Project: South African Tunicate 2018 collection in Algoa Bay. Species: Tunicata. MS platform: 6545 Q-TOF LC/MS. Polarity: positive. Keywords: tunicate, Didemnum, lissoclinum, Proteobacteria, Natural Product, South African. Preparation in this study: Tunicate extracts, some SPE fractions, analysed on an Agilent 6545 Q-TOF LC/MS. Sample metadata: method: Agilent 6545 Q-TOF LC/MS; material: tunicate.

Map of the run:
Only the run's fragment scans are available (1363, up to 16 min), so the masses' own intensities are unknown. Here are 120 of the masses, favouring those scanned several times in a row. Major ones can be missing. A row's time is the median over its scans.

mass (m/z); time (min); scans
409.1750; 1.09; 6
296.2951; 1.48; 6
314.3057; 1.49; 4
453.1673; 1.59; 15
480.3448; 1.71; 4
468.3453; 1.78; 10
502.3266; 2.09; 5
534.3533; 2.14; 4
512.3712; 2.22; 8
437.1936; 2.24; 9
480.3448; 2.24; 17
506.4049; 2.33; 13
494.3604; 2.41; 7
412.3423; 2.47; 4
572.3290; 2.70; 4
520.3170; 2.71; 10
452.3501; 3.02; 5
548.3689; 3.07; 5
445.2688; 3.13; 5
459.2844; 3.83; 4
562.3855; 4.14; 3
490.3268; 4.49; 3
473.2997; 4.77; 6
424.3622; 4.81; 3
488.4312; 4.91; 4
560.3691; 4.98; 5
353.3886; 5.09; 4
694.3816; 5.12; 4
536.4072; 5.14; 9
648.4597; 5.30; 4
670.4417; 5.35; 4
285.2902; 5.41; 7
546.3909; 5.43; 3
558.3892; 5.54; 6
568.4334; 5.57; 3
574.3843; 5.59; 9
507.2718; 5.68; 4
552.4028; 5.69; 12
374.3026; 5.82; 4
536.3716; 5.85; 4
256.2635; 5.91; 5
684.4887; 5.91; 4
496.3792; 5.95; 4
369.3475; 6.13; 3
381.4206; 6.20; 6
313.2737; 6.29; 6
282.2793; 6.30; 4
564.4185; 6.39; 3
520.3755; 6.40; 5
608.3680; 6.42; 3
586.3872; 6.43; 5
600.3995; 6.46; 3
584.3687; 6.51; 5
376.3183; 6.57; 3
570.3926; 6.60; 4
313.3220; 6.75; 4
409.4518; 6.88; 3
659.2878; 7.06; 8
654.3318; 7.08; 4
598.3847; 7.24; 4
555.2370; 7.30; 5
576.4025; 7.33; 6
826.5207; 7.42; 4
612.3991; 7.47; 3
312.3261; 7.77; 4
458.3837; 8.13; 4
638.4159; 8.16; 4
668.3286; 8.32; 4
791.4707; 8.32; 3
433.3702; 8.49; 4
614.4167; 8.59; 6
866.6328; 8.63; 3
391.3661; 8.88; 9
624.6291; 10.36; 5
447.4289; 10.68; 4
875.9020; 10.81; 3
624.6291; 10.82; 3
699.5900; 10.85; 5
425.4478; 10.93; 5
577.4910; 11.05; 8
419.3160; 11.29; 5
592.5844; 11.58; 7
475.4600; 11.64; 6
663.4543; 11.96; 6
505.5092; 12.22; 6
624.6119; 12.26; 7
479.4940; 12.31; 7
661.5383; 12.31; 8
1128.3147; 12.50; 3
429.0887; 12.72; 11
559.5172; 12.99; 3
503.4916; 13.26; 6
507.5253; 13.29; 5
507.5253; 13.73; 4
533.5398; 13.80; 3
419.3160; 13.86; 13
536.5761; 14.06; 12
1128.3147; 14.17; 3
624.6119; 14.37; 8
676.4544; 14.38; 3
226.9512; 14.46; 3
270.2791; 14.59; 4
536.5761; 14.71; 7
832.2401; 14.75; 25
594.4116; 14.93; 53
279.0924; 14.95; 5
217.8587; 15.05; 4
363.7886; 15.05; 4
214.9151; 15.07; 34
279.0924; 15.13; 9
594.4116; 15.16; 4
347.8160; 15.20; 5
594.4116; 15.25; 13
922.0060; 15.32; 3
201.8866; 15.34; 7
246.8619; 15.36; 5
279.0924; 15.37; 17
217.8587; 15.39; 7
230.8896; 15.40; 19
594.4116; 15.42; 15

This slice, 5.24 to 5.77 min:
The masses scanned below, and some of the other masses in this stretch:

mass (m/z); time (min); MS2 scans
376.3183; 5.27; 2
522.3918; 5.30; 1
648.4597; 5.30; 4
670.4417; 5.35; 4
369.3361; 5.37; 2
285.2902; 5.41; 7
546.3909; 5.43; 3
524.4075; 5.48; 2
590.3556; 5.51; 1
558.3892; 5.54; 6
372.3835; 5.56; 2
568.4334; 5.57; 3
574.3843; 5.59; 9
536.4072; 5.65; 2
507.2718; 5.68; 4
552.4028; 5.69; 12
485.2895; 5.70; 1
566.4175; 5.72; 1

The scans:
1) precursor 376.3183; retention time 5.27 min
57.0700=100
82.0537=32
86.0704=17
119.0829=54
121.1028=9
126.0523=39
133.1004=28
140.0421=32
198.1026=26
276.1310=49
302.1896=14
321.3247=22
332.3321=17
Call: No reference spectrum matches. No formula scored well. Small ions: 133.1004 C10H13+, 86.0704 C3H8N3+, 57.0700 C4H9+.

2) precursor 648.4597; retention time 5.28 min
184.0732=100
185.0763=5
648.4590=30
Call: phosphatidylcholine; PC 26:1; C34H66NO8P; [M+H]+. Sum composition; the individual chains are not resolved.
Annotated peaks: m/z 648.4590 C34H67NO8P+ precursor | m/z 184.0732 C5H15NO4P+

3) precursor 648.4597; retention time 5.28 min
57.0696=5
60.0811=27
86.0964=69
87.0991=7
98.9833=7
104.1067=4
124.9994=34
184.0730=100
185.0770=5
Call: Level 3: PC 26:1 | C34H66NO8P | [M+H]+.
Annotated peaks: m/z 184.0730 C5H15NO4P+ | m/z 124.9994 C2H6O4P+ | m/z 104.1067 C5H14NO+ | m/z 98.9833 H4O4P+ | m/z 86.0964 C5H12N+ | m/z 60.0811 C3H10N+ | m/z 57.0696 C4H9+

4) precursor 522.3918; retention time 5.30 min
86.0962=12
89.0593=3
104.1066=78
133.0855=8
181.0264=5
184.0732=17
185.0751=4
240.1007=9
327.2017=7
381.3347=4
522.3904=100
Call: A weak lead: LPC O-19:1, C27H56NO6P, [M+H]+. Estimated probability 0.56.
Annotated peaks: m/z 522.3904 C27H57NO6P+ precursor | m/z 381.3347 C24H45O3+ | m/z 184.0732 C5H15NO4P+ | m/z 181.0264 C5H10O5P+ | m/z 104.1066 C5H14NO+ | m/z 86.0962 C5H12N+

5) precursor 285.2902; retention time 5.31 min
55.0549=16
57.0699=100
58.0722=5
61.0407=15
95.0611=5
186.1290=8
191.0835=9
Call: Likely formula C17H36N2O ([M+H]+, ion C17H37N2O+). Estimated probability 0.95.
Annotated peaks: m/z 57.0699 C4H9+ | m/z 55.0549 C4H7+

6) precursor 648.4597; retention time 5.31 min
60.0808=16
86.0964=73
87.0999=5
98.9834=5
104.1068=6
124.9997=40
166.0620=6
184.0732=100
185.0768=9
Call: phosphatidylcholine; PC 26:1; C34H66NO8P; [M+H]+. Only the total of carbons and double bonds is known.
Annotated peaks: m/z 184.0732 C5H15NO4P+ | m/z 166.0620 C5H13NO3P+ | m/z 124.9997 C2H6O4P+ | m/z 104.1068 C5H14NO+ | m/z 98.9834 H4O4P+ | m/z 86.0964 C5H12N+ | m/z 60.0808 C3H10N+

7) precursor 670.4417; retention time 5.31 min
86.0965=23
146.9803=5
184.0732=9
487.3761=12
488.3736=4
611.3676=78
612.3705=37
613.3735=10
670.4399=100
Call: Comes out with scan 2, and together they fit one molecule, C34H66NO8P, as [M+H]+ there and [M+Na]+ here. Lipid PC 26:1 (C34H66NO8P, [M+Na]+); chains and positions are not fixed. Estimated probability 0.93.
Annotated peaks: m/z 670.4399 C34H66NNaO8P+ precursor | m/z 611.3676 C31H57NaO8P+ (loss of C3H9N) | m/z 146.9803 C2H5NaO4P+ | m/z 86.0965 C5H12N+

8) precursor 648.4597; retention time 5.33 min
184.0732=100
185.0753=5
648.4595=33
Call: PC 26:1, C34H66NO8P, [M+H]+; phosphatidylcholine by its class-specific fragments.
Annotated peaks: m/z 648.4595 C34H67NO8P+ precursor | m/z 184.0732 C5H15NO4P+

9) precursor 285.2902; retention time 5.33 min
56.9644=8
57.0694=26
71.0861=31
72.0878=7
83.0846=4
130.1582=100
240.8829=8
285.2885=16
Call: Likely formula C17H36N2O ([M+H]+, ion C17H37N2O+). Estimated probability 0.97. Class: Organic carbonic acids and derivatives.
Chance of each structure for C17H36N2O [M+H]+: 1,3-dioctylurea, CCCCCCCCNC(=O)NCCCCCCCC 0.17 | none of these 0.83
Annotated peaks: m/z 285.2885 C17H37N2O+ precursor | m/z 130.1582 C8H20N+ | m/z 83.0846 C6H11+ | m/z 71.0861 C5H11+ | m/z 57.0694 C4H9+

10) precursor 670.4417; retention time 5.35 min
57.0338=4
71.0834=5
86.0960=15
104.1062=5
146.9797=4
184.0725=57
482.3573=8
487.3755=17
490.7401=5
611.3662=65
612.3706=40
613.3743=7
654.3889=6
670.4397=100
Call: Appears at about the same time as scan 2, and the two masses fit one molecule, C34H66NO8P, as [M+H]+ there and [M+Na]+ here. Lipid PC 26:1 (C34H66NO8P, [M+Na]+); chains and positions are not fixed. Estimated probability 0.92.
Annotated peaks: m/z 670.4397 C34H66NNaO8P+ precursor | m/z 611.3662 C31H57NaO8P+ (loss of C3H9N) | m/z 482.3573 C24H53NO6P+ | m/z 104.1062 C5H14NO+ | m/z 86.0960 C5H12N+ | m/z 57.0338 C3H5O+

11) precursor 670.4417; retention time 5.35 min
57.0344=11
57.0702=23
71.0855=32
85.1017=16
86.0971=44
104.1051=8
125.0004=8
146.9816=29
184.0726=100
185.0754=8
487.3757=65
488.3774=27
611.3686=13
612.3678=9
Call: Comes out with scan 2, and the two masses fit one molecule, C34H66NO8P, as [M+H]+ there and [M+Na]+ here. That would make the ion C34H66NNaO8P+.
Annotated peaks: m/z 611.3686 C31H57NaO8P+ (loss of C3H9N) | m/z 146.9816 C2H5NaO4P+ | m/z 125.0004 C2H6O4P+ | m/z 86.0971 C5H12N+ | m/z 85.1017 C6H13+ | m/z 71.0855 C5H11+ | m/z 57.0702 C4H9+

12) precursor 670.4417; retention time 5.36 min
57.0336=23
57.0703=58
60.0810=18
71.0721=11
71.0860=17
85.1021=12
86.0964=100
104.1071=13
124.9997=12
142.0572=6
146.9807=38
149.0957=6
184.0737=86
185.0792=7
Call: Comes out with scan 2, and the two masses fit one molecule, C34H66NO8P, as [M+H]+ there and [M+Na]+ here. Probably PC 26:1, C34H66NO8P, as [M+Na]+. This scan alone may not settle the call. Estimated probability 0.89.
Annotated peaks: m/z 149.0957 C10H13O+ | m/z 146.9807 C2H5NaO4P+ | m/z 104.1071 C5H14NO+ | m/z 86.0964 C5H12N+ | m/z 71.0860 C5H11+ | m/z 60.0810 C3H10N+ | m/z 57.0703 C4H9+ | m/z 57.0336 C3H5O+

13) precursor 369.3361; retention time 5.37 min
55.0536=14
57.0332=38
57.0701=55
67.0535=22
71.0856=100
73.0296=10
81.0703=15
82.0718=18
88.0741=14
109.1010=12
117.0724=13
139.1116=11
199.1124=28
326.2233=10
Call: Likely formula C23H44O3 ([M+H]+, ion C23H45O3+). Estimated probability 0.70.
Annotated peaks: m/z 139.1116 C9H15O+ | m/z 109.1010 C8H13+ | m/z 81.0703 C6H9+ | m/z 71.0856 C5H11+ | m/z 67.0535 C5H7+ | m/z 57.0701 C4H9+ | m/z 57.0332 C3H5O+ | m/z 55.0536 C4H7+

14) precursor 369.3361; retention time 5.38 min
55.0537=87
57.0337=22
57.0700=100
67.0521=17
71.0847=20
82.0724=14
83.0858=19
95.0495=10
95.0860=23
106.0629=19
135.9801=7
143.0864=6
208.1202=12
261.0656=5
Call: Tentative composition C23H45O3+. Estimated probability 0.85.
Annotated peaks: m/z 95.0860 C7H11+ | m/z 95.0495 C6H7O+ | m/z 83.0858 C6H11+ | m/z 71.0847 C5H11+ | m/z 57.0700 C4H9+ | m/z 57.0337 C3H5O+ | m/z 55.0537 C4H7+

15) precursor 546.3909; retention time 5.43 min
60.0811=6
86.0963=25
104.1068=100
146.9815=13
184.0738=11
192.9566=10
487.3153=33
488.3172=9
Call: Tentatively Edelfosine, CCCCCCCCCCCCCCCCCCOCC(COP(=O)([O-])OCC[N+](C)(C)C)OC or a related isomer (C27H58NO6P, [M+Na]+). Estimated probability 0.59. Class: Glycerophospholipids.
Annotated peaks: m/z 487.3153 C24H49NaO6P+ (loss of C3H9N) | m/z 146.9815 C2H5NaO4P+ | m/z 104.1068 C5H14NO+ | m/z 86.0963 C5H12N+ | m/z 60.0811 C3H10N+

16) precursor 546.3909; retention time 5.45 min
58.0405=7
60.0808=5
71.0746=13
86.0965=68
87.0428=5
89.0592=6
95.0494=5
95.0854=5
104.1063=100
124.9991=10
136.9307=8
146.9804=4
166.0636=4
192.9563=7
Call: Likely formula C27H58NO6P ([M+Na]+, ion C27H58NNaO6P+). Estimated probability 0.94. Class: Glycerophospholipids.
Annotated peaks: m/z 146.9804 C2H5NaO4P+ | m/z 104.1063 C5H14NO+ | m/z 95.0854 C7H11+ | m/z 95.0494 C6H7O+ | m/z 87.0428 C4H7O2+ | m/z 86.0965 C5H12N+ | m/z 60.0808 C3H10N+

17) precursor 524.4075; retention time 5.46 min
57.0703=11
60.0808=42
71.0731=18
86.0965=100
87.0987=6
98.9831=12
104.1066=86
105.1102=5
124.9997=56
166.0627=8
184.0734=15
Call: Elutes with scan 15, and together they fit one molecule, C27H58NO6P, as [M+Na]+ there and [M+H]+ here. The ion is then C27H59NO6P+.
Annotated peaks: m/z 184.0734 C5H15NO4P+ | m/z 166.0627 C5H13NO3P+ | m/z 124.9997 C2H6O4P+ | m/z 104.1066 C5H14NO+ | m/z 98.9831 H4O4P+ | m/z 86.0965 C5H12N+ | m/z 60.0808 C3H10N+ | m/z 57.0703 C4H9+

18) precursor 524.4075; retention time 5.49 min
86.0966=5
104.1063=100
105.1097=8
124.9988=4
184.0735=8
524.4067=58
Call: Elutes with scan 15, and the two masses fit one molecule, C27H58NO6P, as [M+Na]+ there and [M+H]+ here. That would make the ion C27H59NO6P+.
Annotated peaks: m/z 524.4067 C27H59NO6P+ precursor | m/z 184.0735 C5H15NO4P+ | m/z 124.9988 C2H6O4P+ | m/z 104.1063 C5H14NO+ | m/z 86.0966 C5H12N+

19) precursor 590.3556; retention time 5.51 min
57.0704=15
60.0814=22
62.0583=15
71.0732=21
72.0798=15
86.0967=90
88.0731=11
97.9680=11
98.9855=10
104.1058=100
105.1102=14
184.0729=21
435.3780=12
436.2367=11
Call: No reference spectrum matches. No formula scored well. Small ions: 104.1058 C5H14NO+, 86.0967 C5H12N+, 72.0798 C4H10N+, 60.0814 C3H10N+, 57.0704 C4H9+. Often a marker: 104.1058 (choline); isomers are possible.

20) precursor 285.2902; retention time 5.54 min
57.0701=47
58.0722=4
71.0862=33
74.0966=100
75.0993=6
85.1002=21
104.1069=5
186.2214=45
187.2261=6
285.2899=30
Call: Likely formula C17H36N2O ([M+H]+, ion C17H37N2O+). Estimated probability 0.98. Class: Organic carbonic acids and derivatives.
Chance of each structure for C17H36N2O [M+H]+: 1-butyl-3-dodecylurea, CCCCCCCCCCCCNC(=O)NCCCC 0.19 | none of these 0.81
Annotated peaks: m/z 285.2899 C17H37N2O+ precursor | m/z 186.2214 C12H28N+ (loss of C5H9NO) | m/z 104.1069 C5H14NO+ | m/z 85.1002 C6H13+ | m/z 74.0966 C4H12N+ | m/z 71.0862 C5H11+ | m/z 57.0701 C4H9+

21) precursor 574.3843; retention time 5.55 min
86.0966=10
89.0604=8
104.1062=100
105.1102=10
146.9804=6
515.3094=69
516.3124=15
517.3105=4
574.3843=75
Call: LPC 20:0, C28H58NO7P, [M+Na]+ (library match). Belongs to lysophosphatidylcholine.
Annotated peaks: m/z 574.3843 C28H58NNaO7P+ precursor | m/z 515.3094 C25H49NaO7P+ (loss of C3H9N) | m/z 146.9804 C2H5NaO4P+ | m/z 104.1062 C5H14NO+ | m/z 86.0966 C5H12N+

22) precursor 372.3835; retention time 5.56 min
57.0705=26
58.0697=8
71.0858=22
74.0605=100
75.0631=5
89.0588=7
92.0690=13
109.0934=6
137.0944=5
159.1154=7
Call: Likely formula C23H49NO2 ([M+H]+, ion C23H50NO2+). Estimated probability 0.94.
Annotated peaks: m/z 74.0605 C3H8NO+ | m/z 71.0858 C5H11+ | m/z 57.0705 C4H9+

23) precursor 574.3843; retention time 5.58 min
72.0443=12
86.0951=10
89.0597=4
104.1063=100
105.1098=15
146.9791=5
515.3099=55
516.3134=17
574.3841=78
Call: [M+Na]+ of C28H58NO7P. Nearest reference: LPC 20:0; the fit is partial. Branching and the place of the chain on the backbone are not determined. Class: lysophosphatidylcholine.
Annotated peaks: m/z 574.3841 C28H58NNaO7P+ precursor | m/z 515.3099 C25H49NaO7P+ (loss of C3H9N) | m/z 104.1063 C5H14NO+

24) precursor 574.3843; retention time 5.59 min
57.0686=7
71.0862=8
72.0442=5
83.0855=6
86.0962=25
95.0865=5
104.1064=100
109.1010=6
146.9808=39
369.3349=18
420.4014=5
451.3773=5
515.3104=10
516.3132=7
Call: Likely formula C28H58NO7P ([M+Na]+, ion C28H58NNaO7P+). Estimated probability 0.95. Class: Glycerophospholipids.
Annotated peaks: m/z 515.3104 C25H49NaO7P+ (loss of C3H9N) | m/z 369.3349 C23H45O3+ | m/z 146.9808 C2H5NaO4P+ | m/z 109.1010 C8H13+ | m/z 104.1064 C5H14NO+ | m/z 86.0962 C5H12N+ | m/z 83.0855 C6H11+ | m/z 72.0442 C3H6NO+ | m/z 71.0862 C5H11+

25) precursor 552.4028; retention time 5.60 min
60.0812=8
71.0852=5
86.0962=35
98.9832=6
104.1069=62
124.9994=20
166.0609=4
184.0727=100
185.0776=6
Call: Lipid: LPC 20:0 (C28H58NO7P, [M+H]+). The spectrum gives chain length, not branching or attachment site.
Annotated peaks: m/z 184.0727 C5H15NO4P+ | m/z 124.9994 C2H6O4P+ | m/z 104.1069 C5H14NO+ | m/z 98.9832 H4O4P+ | m/z 86.0962 C5H12N+ | m/z 71.0852 C5H11+ | m/z 60.0812 C3H10N+

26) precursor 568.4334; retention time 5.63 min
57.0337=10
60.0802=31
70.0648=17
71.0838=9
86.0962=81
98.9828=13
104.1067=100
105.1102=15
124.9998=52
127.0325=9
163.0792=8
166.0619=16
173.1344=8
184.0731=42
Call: Composition C29H63NO7P+; not identified further. Estimated probability 1.00. Class: Glycerophospholipids.
Annotated peaks: m/z 184.0731 C5H15NO4P+ | m/z 166.0619 C5H13NO3P+ | m/z 124.9998 C2H6O4P+ | m/z 104.1067 C5H14NO+ | m/z 86.0962 C5H12N+ | m/z 70.0648 C4H8N+ | m/z 60.0802 C3H10N+ | m/z 57.0337 C3H5O+

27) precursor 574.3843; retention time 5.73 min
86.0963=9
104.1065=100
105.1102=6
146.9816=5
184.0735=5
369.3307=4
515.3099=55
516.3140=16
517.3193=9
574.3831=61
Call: Likely formula C28H58NO7P ([M+Na]+, ion C28H58NNaO7P+). Estimated probability 0.96. Class: Glycerophospholipids.
Annotated peaks: m/z 574.3831 C28H58NNaO7P+ precursor | m/z 515.3099 C25H49NaO7P+ (loss of C3H9N) | m/z 146.9816 C2H5NaO4P+ | m/z 104.1065 C5H14NO+ | m/z 86.0963 C5H12N+

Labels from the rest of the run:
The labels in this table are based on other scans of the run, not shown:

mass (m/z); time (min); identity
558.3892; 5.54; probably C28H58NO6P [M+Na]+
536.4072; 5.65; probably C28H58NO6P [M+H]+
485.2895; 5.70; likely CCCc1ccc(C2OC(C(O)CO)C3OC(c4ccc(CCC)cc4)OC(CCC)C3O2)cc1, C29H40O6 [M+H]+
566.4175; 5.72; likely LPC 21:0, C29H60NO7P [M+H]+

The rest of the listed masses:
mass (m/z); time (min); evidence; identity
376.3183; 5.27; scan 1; unlabelled
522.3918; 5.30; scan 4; tentatively LPC O-19:1, C27H56NO6P [M+H]+
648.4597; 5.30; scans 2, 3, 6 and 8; PC 26:1, C34H66NO8P [M+H]+
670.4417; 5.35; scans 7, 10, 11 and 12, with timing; probably [M+Na]+ of the molecule that gives 648.4597 (PC 26:1)
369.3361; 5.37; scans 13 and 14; probably C23H44O3 [M+H]+
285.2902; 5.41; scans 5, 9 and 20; probably C17H36N2O [M+H]+
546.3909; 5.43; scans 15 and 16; tentatively Edelfosine or an isomer, C27H58NO6P [M+Na]+
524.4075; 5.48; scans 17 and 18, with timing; probably [M+H]+ of the molecule that gives 546.3909 (tentatively Edelfosine or an isomer)
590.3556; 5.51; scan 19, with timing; probably [M+K]+ of the molecule that gives 574.3843 (putatively LPC 20:0)
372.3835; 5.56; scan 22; probably C23H49NO2 [M+H]+
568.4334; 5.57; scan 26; C29H63NO7P+
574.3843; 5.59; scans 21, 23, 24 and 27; putatively LPC 20:0, C28H58NO7P [M+Na]+
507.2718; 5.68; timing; probably [M+Na]+ of the molecule that gives 485.2895 (C29H40O6)
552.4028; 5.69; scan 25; LPC 20:0, C28H58NO7P [M+H]+

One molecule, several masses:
- At 5.30 min, 2 masses probably come from one molecule, PC 26:1 (C34H66NO8P): 648.4597 [M+H]+ and 670.4417 [M+Na]+.
- At 5.43 min, 2 masses probably come from one molecule, tentatively Edelfosine or an isomer (C27H58NO6P): 546.3909 [M+Na]+ and 524.4075 [M+H]+.
- At 5.59 min, 2 masses probably come from one molecule, putatively LPC 20:0 (C28H58NO7P): 574.3843 [M+Na]+ and 590.3556 [M+K]+.
- At 5.70 min, 2 masses probably come from one molecule, likely CCCc1ccc(C2OC(C(O)CO)C3OC(c4ccc(CCC)cc4)OC(CCC)C3O2)cc1 (C29H40O6): 485.2895 [M+H]+ and 507.2718 [M+Na]+.